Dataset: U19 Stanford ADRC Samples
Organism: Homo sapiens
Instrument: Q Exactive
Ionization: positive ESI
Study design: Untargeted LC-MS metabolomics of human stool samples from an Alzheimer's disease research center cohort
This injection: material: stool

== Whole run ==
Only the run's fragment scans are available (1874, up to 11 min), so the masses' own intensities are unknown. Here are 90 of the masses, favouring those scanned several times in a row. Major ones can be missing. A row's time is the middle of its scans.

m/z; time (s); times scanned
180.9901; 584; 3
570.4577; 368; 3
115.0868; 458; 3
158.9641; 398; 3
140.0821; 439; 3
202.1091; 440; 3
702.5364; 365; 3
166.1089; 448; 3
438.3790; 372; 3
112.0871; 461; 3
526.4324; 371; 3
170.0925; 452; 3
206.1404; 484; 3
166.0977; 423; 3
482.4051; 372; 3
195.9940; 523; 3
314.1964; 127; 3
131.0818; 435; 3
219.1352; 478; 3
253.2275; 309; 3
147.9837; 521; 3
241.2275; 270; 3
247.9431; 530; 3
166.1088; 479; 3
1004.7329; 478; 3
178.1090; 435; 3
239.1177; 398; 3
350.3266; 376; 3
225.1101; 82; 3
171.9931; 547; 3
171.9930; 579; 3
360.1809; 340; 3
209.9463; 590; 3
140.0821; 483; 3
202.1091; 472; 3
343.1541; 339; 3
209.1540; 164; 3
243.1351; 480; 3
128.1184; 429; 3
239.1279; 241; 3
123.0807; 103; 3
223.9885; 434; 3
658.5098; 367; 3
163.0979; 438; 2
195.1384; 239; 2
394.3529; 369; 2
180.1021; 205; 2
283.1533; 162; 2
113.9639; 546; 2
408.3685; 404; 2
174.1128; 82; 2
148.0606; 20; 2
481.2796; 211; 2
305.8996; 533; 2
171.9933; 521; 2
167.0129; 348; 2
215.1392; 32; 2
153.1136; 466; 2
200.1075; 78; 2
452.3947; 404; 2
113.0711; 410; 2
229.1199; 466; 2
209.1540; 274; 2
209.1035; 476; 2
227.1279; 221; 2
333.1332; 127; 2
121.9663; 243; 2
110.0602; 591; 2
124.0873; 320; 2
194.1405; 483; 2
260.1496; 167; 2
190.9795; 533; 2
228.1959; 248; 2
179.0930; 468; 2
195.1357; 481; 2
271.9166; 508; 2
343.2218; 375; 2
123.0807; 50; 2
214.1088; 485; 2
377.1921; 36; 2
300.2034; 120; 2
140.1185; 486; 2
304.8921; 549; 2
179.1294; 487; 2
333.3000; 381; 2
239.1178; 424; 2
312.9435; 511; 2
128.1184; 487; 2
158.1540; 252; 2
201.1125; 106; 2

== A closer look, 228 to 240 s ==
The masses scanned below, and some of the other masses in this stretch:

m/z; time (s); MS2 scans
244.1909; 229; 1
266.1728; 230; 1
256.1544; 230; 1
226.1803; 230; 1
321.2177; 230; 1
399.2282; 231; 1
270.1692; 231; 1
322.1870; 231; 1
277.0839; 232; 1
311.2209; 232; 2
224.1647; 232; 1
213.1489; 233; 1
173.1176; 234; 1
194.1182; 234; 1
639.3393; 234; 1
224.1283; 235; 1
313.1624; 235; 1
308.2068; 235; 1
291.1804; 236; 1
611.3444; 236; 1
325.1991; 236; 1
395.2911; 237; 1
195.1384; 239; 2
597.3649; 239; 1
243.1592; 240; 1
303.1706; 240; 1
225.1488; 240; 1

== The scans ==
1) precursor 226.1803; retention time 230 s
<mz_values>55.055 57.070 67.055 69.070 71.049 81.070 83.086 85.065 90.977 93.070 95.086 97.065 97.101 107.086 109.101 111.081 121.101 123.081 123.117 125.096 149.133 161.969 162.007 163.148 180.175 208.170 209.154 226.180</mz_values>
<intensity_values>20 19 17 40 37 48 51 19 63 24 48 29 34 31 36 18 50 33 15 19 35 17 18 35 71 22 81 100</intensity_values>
Ion formula C13H24NO2+; adduct and structure open.
Peak formulas, by exact mass:
- 226.180 = C13H24NO2+ (precursor)
- 209.154 = C13H21O2+ (NH3 lost)
- 208.170 = C13H22NO+ (H2O lost)
- 180.175 = C12H22N+ (CH2O2 lost)
- 163.148 = C12H19+ (CH5NO2 lost)
- 149.133 = C11H17+ (C2H7NO2 lost)
- 125.096 = C8H13O+ (C5H11NO lost)
- 123.117 = C9H15+ (C4H9NO2 lost)
- 123.081 = C8H11O+ (C5H13NO lost)
- 121.101 = C9H13+ (C4H11NO2 lost)
- 111.081 = C7H11O+ (C6H13NO lost)
- 109.101 = C8H13+ (C5H11NO2 lost)
- 107.086 = C8H11+ (C5H13NO2 lost)
- 97.101 = C7H13+ (C6H11NO2 lost)
- 97.065 = C6H9O+ (C7H15NO lost)
- 95.086 = C7H11+ (C6H13NO2 lost)
- 93.070 = C7H9+ (C6H15NO2 lost)
- 85.065 = C5H9O+ (C8H15NO lost)
- 83.086 = C6H11+ (C7H13NO2 lost)
- 81.070 = C6H9+ (C7H15NO2 lost)
- 71.049 = C4H7O+ (C9H17NO lost)
- 69.070 = C5H9+ (C8H15NO2 lost)
- 67.055 = C5H7+ (C8H17NO2 lost)
- 57.070 = C4H9+ (C9H15NO2 lost)
- 55.055 = C4H7+ (C9H17NO2 lost)

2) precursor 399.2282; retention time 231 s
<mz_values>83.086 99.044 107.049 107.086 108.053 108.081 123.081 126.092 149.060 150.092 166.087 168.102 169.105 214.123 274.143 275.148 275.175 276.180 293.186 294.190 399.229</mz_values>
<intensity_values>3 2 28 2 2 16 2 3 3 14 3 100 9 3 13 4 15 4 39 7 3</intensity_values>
C23H31N2O4+; most likely C23H30N2O4 as [M+H]+. No structure assigned.
Peak formulas, by exact mass:
- 399.229 = C23H31N2O4+ (precursor)
- 293.186 = C16H25N2O3+ (C7H6O lost)
- 275.175 = C16H23N2O2+ (C7H8O2 lost)
- 274.143 = C16H20NO3+ (C7H11NO lost)
- 168.102 = C9H14NO2+
- 150.092 = C9H12NO+
- 108.081 = C7H10N+
- 107.049 = C7H7O+

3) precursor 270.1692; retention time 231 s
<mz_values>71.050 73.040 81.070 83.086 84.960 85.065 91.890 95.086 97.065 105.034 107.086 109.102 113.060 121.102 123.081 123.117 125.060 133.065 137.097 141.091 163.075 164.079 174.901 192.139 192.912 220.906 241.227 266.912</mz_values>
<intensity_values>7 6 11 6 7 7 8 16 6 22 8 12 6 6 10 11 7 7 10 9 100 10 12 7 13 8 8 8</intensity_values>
Fragments with one fitting formula: 141.091 C8H13O2+, 137.097 C9H13O+, 125.060 C7H9O2+, 123.117 C9H15+, 123.081 C8H11O+, 121.102 C9H13+, 113.060 C6H9O2+, 109.102 C8H13+, 107.086 C8H11+, 97.065 C6H9O+, 95.086 C7H11+, 85.065 C5H9O+, 83.086 C6H11+, 81.070 C6H9+, 71.050 C4H7O+. Formula: undetermined. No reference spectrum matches.

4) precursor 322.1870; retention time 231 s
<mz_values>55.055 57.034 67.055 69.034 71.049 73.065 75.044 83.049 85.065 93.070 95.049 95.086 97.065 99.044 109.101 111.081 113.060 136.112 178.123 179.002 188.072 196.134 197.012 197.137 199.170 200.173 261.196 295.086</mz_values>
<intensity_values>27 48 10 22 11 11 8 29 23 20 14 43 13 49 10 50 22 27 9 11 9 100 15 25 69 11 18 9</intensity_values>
Best ion formula, uncertain: C14H28NO7+. This spectrum alone may not be enough to confirm it.
Peak formulas, by exact mass:
- 199.170 = C12H23O2+ (C2H5NO5 lost)
- 196.134 = C11H18NO2+
- 178.123 = C11H16NO+
- 113.060 = C6H9O2+
- 111.081 = C7H11O+
- 109.101 = C8H13+
- 99.044 = C5H7O2+
- 97.065 = C6H9O+
- 95.086 = C7H11+
- 95.049 = C6H7O+
- 93.070 = C7H9+
- 85.065 = C5H9O+
- 83.049 = C5H7O+
- 75.044 = C3H7O2+
- 73.065 = C4H9O+
- 71.049 = C4H7O+
- 69.034 = C4H5O+
- 67.055 = C5H7+
- 57.034 = C3H5O+
- 55.055 = C4H7+

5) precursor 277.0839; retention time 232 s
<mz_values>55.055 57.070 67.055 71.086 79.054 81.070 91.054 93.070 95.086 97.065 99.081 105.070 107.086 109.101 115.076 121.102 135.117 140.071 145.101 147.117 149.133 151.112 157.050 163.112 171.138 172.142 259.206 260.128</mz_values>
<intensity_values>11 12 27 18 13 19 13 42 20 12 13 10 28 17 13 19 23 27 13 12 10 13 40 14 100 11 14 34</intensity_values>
C13H18KO4+; most likely C13H18O4 as [M+K]+. No structure assigned. Class: Benzene and substituted derivatives. This ion alone may not settle the call.
Peak formulas, by exact mass:
- 163.112 = C11H15O+ (C2H3KO3 lost)
- 157.050 = C7H9O4+ (C6H9K lost)
- 151.112 = C10H15O+ (C3H3KO3 lost)
- 149.133 = C11H17+ (C2HKO4 lost)
- 147.117 = C11H15+ (C2H3KO4 lost)
- 145.101 = C11H13+ (C2H5KO4 lost)
- 135.117 = C10H15+ (C3H3KO4 lost)
- 121.102 = C9H13+ (C4H5KO4 lost)
- 115.076 = C6H11O2+ (C7H7KO2 lost)
- 109.101 = C8H13+ (C5H5KO4 lost)
- 107.086 = C8H11+ (C5H7KO4 lost)
- 105.070 = C8H9+ (C5H9KO4 lost)
- 99.081 = C6H11O+ (C7H7KO3 lost)
- 97.065 = C6H9O+ (C7H9KO3 lost)
- 95.086 = C7H11+ (C6H7KO4 lost)
- 93.070 = C7H9+ (C6H9KO4 lost)
- 91.054 = C7H7+ (C6H11KO4 lost)
- 81.070 = C6H9+ (C7H9KO4 lost)
- 79.054 = C6H7+ (C7H11KO4 lost)
- 71.086 = C5H11+
- 67.055 = C5H7+
- 57.070 = C4H9+
- 55.055 = C4H7+

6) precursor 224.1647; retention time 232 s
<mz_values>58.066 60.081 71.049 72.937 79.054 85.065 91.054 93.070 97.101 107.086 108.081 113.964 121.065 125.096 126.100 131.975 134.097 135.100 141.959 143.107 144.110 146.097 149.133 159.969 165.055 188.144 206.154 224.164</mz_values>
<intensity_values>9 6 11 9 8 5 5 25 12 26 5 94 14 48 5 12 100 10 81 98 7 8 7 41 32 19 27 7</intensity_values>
Best ion formula, uncertain: C13H22NO2+.
Peak formulas, by exact mass:
- 224.164 = C13H22NO2+ (precursor)
- 206.154 = C13H20NO+ (H2O lost)
- 188.144 = C13H18N+ (2 H2O lost)
- 149.133 = C11H17+ (C2H5NO2 lost)
- 146.097 = C10H12N+
- 143.107 = C8H15O2+ (C5H7N lost)
- 134.097 = C9H12N+ (C4H10O2 lost)
- 125.096 = C8H13O+ (C5H9NO lost)
- 121.065 = C8H9O+ (C5H13NO lost)
- 108.081 = C7H10N+ (C6H12O2 lost)
- 107.086 = C8H11+ (C5H11NO2 lost)
- 97.101 = C7H13+ (C6H9NO2 lost)
- 93.070 = C7H9+ (C6H13NO2 lost)
- 91.054 = C7H7+ (C6H15NO2 lost)
- 85.065 = C5H9O+ (C8H13NO lost)
- 79.054 = C6H7+ (C7H15NO2 lost)
- 71.049 = C4H7O+ (C9H15NO lost)
- 60.081 = C3H10N+ (C10H12O2 lost)
- 58.066 = C3H8N+ (C10H14O2 lost)

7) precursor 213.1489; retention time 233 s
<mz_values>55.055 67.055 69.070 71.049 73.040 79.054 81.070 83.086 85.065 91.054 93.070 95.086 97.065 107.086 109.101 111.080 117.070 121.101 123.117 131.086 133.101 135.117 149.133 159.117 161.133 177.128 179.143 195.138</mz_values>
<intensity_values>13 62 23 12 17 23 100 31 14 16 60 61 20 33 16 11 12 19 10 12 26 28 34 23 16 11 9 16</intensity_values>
Ion formula C12H21O3+; adduct and structure open.
Peak formulas, by exact mass:
- 195.138 = C12H19O2+ (H2O lost)
- 177.128 = C12H17O+ (2 H2O lost)
- 159.117 = C12H15+ (3 H2O lost)
- 149.133 = C11H17+ (CH2O2 + H2O lost)
- 135.117 = C10H15+ (C2H6O3 lost)
- 133.101 = C10H13+
- 131.086 = C10H11+
- 123.117 = C9H15+ (C3H6O3 lost)
- 121.101 = C9H13+ (C3H8O3 lost)
- 117.070 = C9H9+
- 111.080 = C7H11O+ (C5H10O2 lost)
- 109.101 = C8H13+ (C4H8O3 lost)
- 107.086 = C8H11+ (C4H10O3 lost)
- 97.065 = C6H9O+ (C6H12O2 lost)
- 95.086 = C7H11+ (C5H10O3 lost)
- 93.070 = C7H9+ (C5H12O3 lost)
- 91.054 = C7H7+
- 85.065 = C5H9O+ (C7H12O2 lost)
- 83.086 = C6H11+ (C6H10O3 lost)
- 81.070 = C6H9+ (C6H12O3 lost)
- 79.054 = C6H7+ (C6H14O3 lost)
- 71.049 = C4H7O+ (C8H14O2 lost)
- 69.070 = C5H9+ (C7H12O3 lost)
- 67.055 = C5H7+ (C7H14O3 lost)
- 55.055 = C4H7+ (C8H14O3 lost)

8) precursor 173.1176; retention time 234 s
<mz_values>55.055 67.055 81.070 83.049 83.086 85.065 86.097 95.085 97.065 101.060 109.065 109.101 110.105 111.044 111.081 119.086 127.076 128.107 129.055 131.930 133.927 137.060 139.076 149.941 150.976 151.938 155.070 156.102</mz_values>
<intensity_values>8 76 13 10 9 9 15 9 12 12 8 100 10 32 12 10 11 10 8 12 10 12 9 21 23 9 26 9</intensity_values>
Precursor loses C2H6O to 127.076, CH2O2 + H2O to 109.101. Fragments with one fitting formula: 129.055 C6H9O3+, 128.107 C7H14NO+, 127.076 C7H11O2+, 111.081 C7H11O+, 109.101 C8H13+, 101.060 C5H9O2+, 97.065 C6H9O+, 95.085 C7H11+, 85.065 C5H9O+, 83.086 C6H11+, 83.049 C5H7O+, 81.070 C6H9+, 67.055 C5H7+, 55.055 C4H7+. Formula: undetermined. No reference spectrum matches.

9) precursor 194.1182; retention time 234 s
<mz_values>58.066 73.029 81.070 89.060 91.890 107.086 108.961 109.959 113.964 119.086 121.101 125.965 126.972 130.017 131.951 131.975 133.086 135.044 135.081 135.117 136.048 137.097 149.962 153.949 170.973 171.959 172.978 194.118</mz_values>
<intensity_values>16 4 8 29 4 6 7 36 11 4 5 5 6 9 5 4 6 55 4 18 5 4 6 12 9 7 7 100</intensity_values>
Best ion formula, uncertain: C11H16NO2+.
Peak formulas, by exact mass:
- 194.118 = C11H16NO2+ (precursor)
- 137.097 = C9H13O+ (C2H3NO lost)
- 135.117 = C10H15+ (CHNO2 lost)
- 135.081 = C9H11O+ (C2H5NO lost)
- 135.044 = C8H7O2+ (C3H9N lost)
- 121.101 = C9H13+ (C2H3NO2 lost)
- 119.086 = C9H11+ (C2H5NO2 lost)
- 107.086 = C8H11+ (C3H5NO2 lost)
- 81.070 = C6H9+ (C5H7NO2 lost)
- 73.029 = C3H5O2+ (C8H11N lost)
- 58.066 = C3H8N+ (C8H8O2 lost)
Chance of each structure:
- (4-carboxyphenyl)methyl-trimethylazanium, C[N+](C)(C)Cc1ccc(C(=O)O)cc1 as [M]+ (0.25)
- 1,3-Benzodioxolylbutanamine, CCC(N)Cc1ccc2c(c1)OCO2 as [M+H]+ (0.08)
- something else (0.67)

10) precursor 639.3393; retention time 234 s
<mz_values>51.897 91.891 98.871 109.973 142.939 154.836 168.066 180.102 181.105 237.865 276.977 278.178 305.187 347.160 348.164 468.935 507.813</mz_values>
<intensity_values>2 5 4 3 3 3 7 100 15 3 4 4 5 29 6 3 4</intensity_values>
C34H47N4O8+; most likely C34H46N4O8 as [M+H]+. No structure assigned.
Peak formulas, by exact mass:
- 347.160 = C18H23N2O5+
- 305.187 = C17H25N2O3+
- 180.102 = C10H14NO2+
- 168.066 = C8H10NO3+

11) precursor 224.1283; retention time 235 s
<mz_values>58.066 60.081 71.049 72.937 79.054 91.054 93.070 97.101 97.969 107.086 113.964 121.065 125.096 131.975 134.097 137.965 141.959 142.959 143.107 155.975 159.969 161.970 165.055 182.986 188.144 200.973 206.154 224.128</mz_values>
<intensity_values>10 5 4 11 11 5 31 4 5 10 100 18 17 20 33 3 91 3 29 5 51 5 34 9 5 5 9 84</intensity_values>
Ion formula C12H18NO3+; adduct and structure open. A better scan would help confirm this. Much of the strong signal is not assigned to this ion.

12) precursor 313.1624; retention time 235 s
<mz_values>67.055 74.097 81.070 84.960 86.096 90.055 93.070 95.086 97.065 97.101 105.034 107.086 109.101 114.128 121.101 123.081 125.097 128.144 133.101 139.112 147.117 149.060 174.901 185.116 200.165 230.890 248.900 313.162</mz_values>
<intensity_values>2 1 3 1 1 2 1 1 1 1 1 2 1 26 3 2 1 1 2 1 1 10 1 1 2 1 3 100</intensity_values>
Ion formula C14H26NaO6+; adduct and structure open. This ion alone may not settle the call.

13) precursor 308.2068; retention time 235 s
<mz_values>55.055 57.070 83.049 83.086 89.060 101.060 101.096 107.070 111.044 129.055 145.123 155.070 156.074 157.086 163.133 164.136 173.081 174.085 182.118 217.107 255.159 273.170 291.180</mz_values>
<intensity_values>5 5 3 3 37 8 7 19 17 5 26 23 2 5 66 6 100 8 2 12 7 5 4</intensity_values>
Ion formula C14H30NO6+; adduct and structure open.
Peak formulas, by exact mass:
- 291.180 = C14H27O6+ (NH3 lost)
- 273.170 = C14H25O5+ (H2O + NH3 lost)
- 255.159 = C14H23O4+ (2 H2O + NH3 lost)
- 163.133 = C8H19O3+ (C6H11NO3 lost)
- 157.086 = C8H13O3+
- 155.070 = C8H11O3+
- 145.123 = C8H17O2+ (C6H13NO4 lost)
- 129.055 = C6H9O3+
- 111.044 = C6H7O2+
- 107.070 = C4H11O3+
- 101.096 = C6H13O+
- 101.060 = C5H9O2+
- 89.060 = C4H9O2+
- 57.070 = C4H9+
- 55.055 = C4H7+

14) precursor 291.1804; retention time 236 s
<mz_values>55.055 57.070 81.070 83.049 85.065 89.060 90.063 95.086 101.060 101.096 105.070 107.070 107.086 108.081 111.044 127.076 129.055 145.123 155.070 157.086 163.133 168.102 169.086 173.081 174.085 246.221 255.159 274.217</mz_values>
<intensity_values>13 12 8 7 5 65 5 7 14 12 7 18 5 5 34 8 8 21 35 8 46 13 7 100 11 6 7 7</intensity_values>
C14H27O6+; most likely C14H26O6 as [M+H]+. No structure assigned.
Peak formulas, by exact mass:
- 255.159 = C14H23O4+ (2 H2O lost)
- 173.081 = C8H13O4+ (C6H14O2 lost)
- 163.133 = C8H19O3+ (C6H8O3 lost)
- 157.086 = C8H13O3+ (C6H14O3 lost)
- 155.070 = C8H11O3+
- 145.123 = C8H17O2+ (C6H10O4 lost)
- 129.055 = C6H9O3+ (C8H18O3 lost)
- 127.076 = C7H11O2+ (C7H16O4 lost)
- 111.044 = C6H7O2+
- 107.086 = C8H11+
- 107.070 = C4H11O3+ (C10H16O3 lost)
- 105.070 = C8H9+
- 101.096 = C6H13O+ (C8H14O5 lost)
- 101.060 = C5H9O2+ (C9H18O4 lost)
- 95.086 = C7H11+ (C7H16O6 lost)
- 89.060 = C4H9O2+
- 85.065 = C5H9O+
- 83.049 = C5H7O+
- 81.070 = C6H9+
- 57.070 = C4H9+
- 55.055 = C4H7+
Chance of each structure for C14H26O6 [M+H]+:
- 6-[2-(2-butoxyethoxy)ethoxy]-6-oxohexanoic acid, CCCCOCCOCCOC(=O)CCCCC(=O)O (0.46)
- something else (0.54)

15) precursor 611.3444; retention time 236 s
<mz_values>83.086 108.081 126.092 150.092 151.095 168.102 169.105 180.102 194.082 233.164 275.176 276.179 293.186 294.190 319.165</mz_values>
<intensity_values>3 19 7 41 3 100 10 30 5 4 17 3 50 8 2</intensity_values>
Best ion formula, uncertain: C33H47N4O7+. Class: Tetrapyrroles and derivatives.
Peak formulas, by exact mass:
- 293.186 = C16H25N2O3+
- 275.176 = C16H23N2O2+
- 194.082 = C10H12NO3+
- 180.102 = C10H14NO2+
- 168.102 = C9H14NO2+
- 150.092 = C9H12NO+
- 126.092 = C7H12NO+
- 108.081 = C7H10N+

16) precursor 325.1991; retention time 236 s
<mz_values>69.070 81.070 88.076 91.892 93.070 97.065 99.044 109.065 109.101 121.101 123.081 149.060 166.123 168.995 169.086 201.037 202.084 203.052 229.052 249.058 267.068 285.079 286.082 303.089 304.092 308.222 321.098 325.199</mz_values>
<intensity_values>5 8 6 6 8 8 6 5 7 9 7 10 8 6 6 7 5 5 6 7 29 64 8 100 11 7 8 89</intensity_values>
Best ion formula, uncertain: C16H30NaO5+. This ion alone may not settle the call. Much of the strong signal is not assigned to this ion.

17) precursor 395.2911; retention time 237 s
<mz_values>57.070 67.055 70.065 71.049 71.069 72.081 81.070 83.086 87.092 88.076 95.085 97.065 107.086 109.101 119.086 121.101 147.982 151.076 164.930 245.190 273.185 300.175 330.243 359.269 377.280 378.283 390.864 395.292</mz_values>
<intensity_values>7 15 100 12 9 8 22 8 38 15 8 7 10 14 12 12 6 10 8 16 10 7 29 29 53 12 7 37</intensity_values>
C22H39N2O4+; most likely C22H38N2O4 as [M+H]+. No structure assigned.
Peak formulas, by exact mass:
- 395.292 = C22H39N2O4+ (precursor)
- 377.280 = C22H37N2O3+ (H2O lost)
- 359.269 = C22H35N2O2+ (2 H2O lost)
- 330.243 = C21H32NO2+
- 245.190 = C17H25O+ (C5H14N2O3 lost)
- 151.076 = C9H11O2+
- 121.101 = C9H13+
- 119.086 = C9H11+
- 109.101 = C8H13+
- 107.086 = C8H11+
- 97.065 = C6H9O+
- 95.085 = C7H11+
- 88.076 = C4H10NO+
- 87.092 = C4H11N2+
- 83.086 = C6H11+
- 81.070 = C6H9+
- 72.081 = C4H10N+
- 71.049 = C4H7O+
- 70.065 = C4H8N+
- 67.055 = C5H7+
- 57.070 = C4H9+

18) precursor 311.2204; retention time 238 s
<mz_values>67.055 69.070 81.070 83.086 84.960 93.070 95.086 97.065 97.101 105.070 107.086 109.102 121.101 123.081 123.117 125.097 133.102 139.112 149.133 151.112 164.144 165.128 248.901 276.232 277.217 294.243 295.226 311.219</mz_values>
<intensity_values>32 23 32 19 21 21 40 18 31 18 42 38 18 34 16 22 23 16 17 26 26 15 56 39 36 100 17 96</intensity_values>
Fragments with one fitting formula: 165.128 C11H17O+, 164.144 C11H18N+, 151.112 C10H15O+, 149.133 C11H17+, 139.112 C9H15O+, 133.102 C10H13+, 125.097 C8H13O+, 123.117 C9H15+, 123.081 C8H11O+, 121.101 C9H13+, 109.102 C8H13+, 107.086 C8H11+, 105.070 C8H9+, 97.101 C7H13+, 97.065 C6H9O+, 95.086 C7H11+, 93.070 C7H9+, 83.086 C6H11+, 81.070 C6H9+, 69.070 C5H9+, 67.055 C5H7+. Formula: undetermined. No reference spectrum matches.

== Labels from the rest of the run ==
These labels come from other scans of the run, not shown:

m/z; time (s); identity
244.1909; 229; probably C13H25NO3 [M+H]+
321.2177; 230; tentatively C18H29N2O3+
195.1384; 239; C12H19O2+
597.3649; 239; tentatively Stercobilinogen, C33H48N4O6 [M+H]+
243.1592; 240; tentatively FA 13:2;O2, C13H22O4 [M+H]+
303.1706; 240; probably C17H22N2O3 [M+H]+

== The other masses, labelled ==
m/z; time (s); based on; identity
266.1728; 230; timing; probably [M+Na]+ of the molecule that gives 244.1909 (C13H25NO3)
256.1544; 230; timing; probably [M+NH4]+ of the molecule that gives 277.0839 (C13H18O4)
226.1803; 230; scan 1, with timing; probably [M+H-H2O]+ of the molecule that gives 244.1909 (C13H25NO3)
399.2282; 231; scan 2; probably C23H30N2O4 [M+H]+
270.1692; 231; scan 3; unknown
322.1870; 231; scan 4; tentatively C14H28NO7+
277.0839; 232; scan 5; probably C13H18O4 [M+K]+
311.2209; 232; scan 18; unknown
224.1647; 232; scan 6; tentatively C13H22NO2+
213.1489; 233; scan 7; C12H21O3+
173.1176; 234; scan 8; unknown
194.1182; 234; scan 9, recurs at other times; tentatively C11H16NO2+ (perhaps background, or a peak's tail)
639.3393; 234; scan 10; probably C34H46N4O8 [M+H]+
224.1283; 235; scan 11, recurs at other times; probably C12H18NO3+ (the spectrum may be mixed) (perhaps background, or a peak's tail)
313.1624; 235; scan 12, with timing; probably [M+Na]+ of the molecule that gives 291.1804 (C14H26O6)
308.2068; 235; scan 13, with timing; probably [M+NH4]+ of the molecule that gives 291.1804 (C14H26O6)
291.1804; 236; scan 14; probably C14H26O6 [M+H]+
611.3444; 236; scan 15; tentatively C33H47N4O7+
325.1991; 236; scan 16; tentatively C16H30NaO5+ (the spectrum may be mixed)
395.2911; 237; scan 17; probably C22H38N2O4 [M+H]+
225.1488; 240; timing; probably [M+H-H2O]+ of the molecule that gives 243.1592 (tentatively FA 13:2;O2)

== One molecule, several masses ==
- At 229 s, 3 masses probably come from one molecule, C13H25NO3: 244.1909 [M+H]+, 266.1728 [M+Na]+ and 226.1803 [M+H-H2O]+.
- At 232 s, 2 masses probably come from one molecule, C13H18O4: 277.0839 [M+K]+ and 256.1544 [M+NH4]+.
- At 236 s, 3 masses probably come from one molecule, C14H26O6: 291.1804 [M+H]+, 313.1624 [M+Na]+ and 308.2068 [M+NH4]+.
- At 240 s, 2 masses probably come from one molecule, tentatively FA 13:2;O2 (C13H22O4): 243.1592 [M+H]+ and 225.1488 [M+H-H2O]+.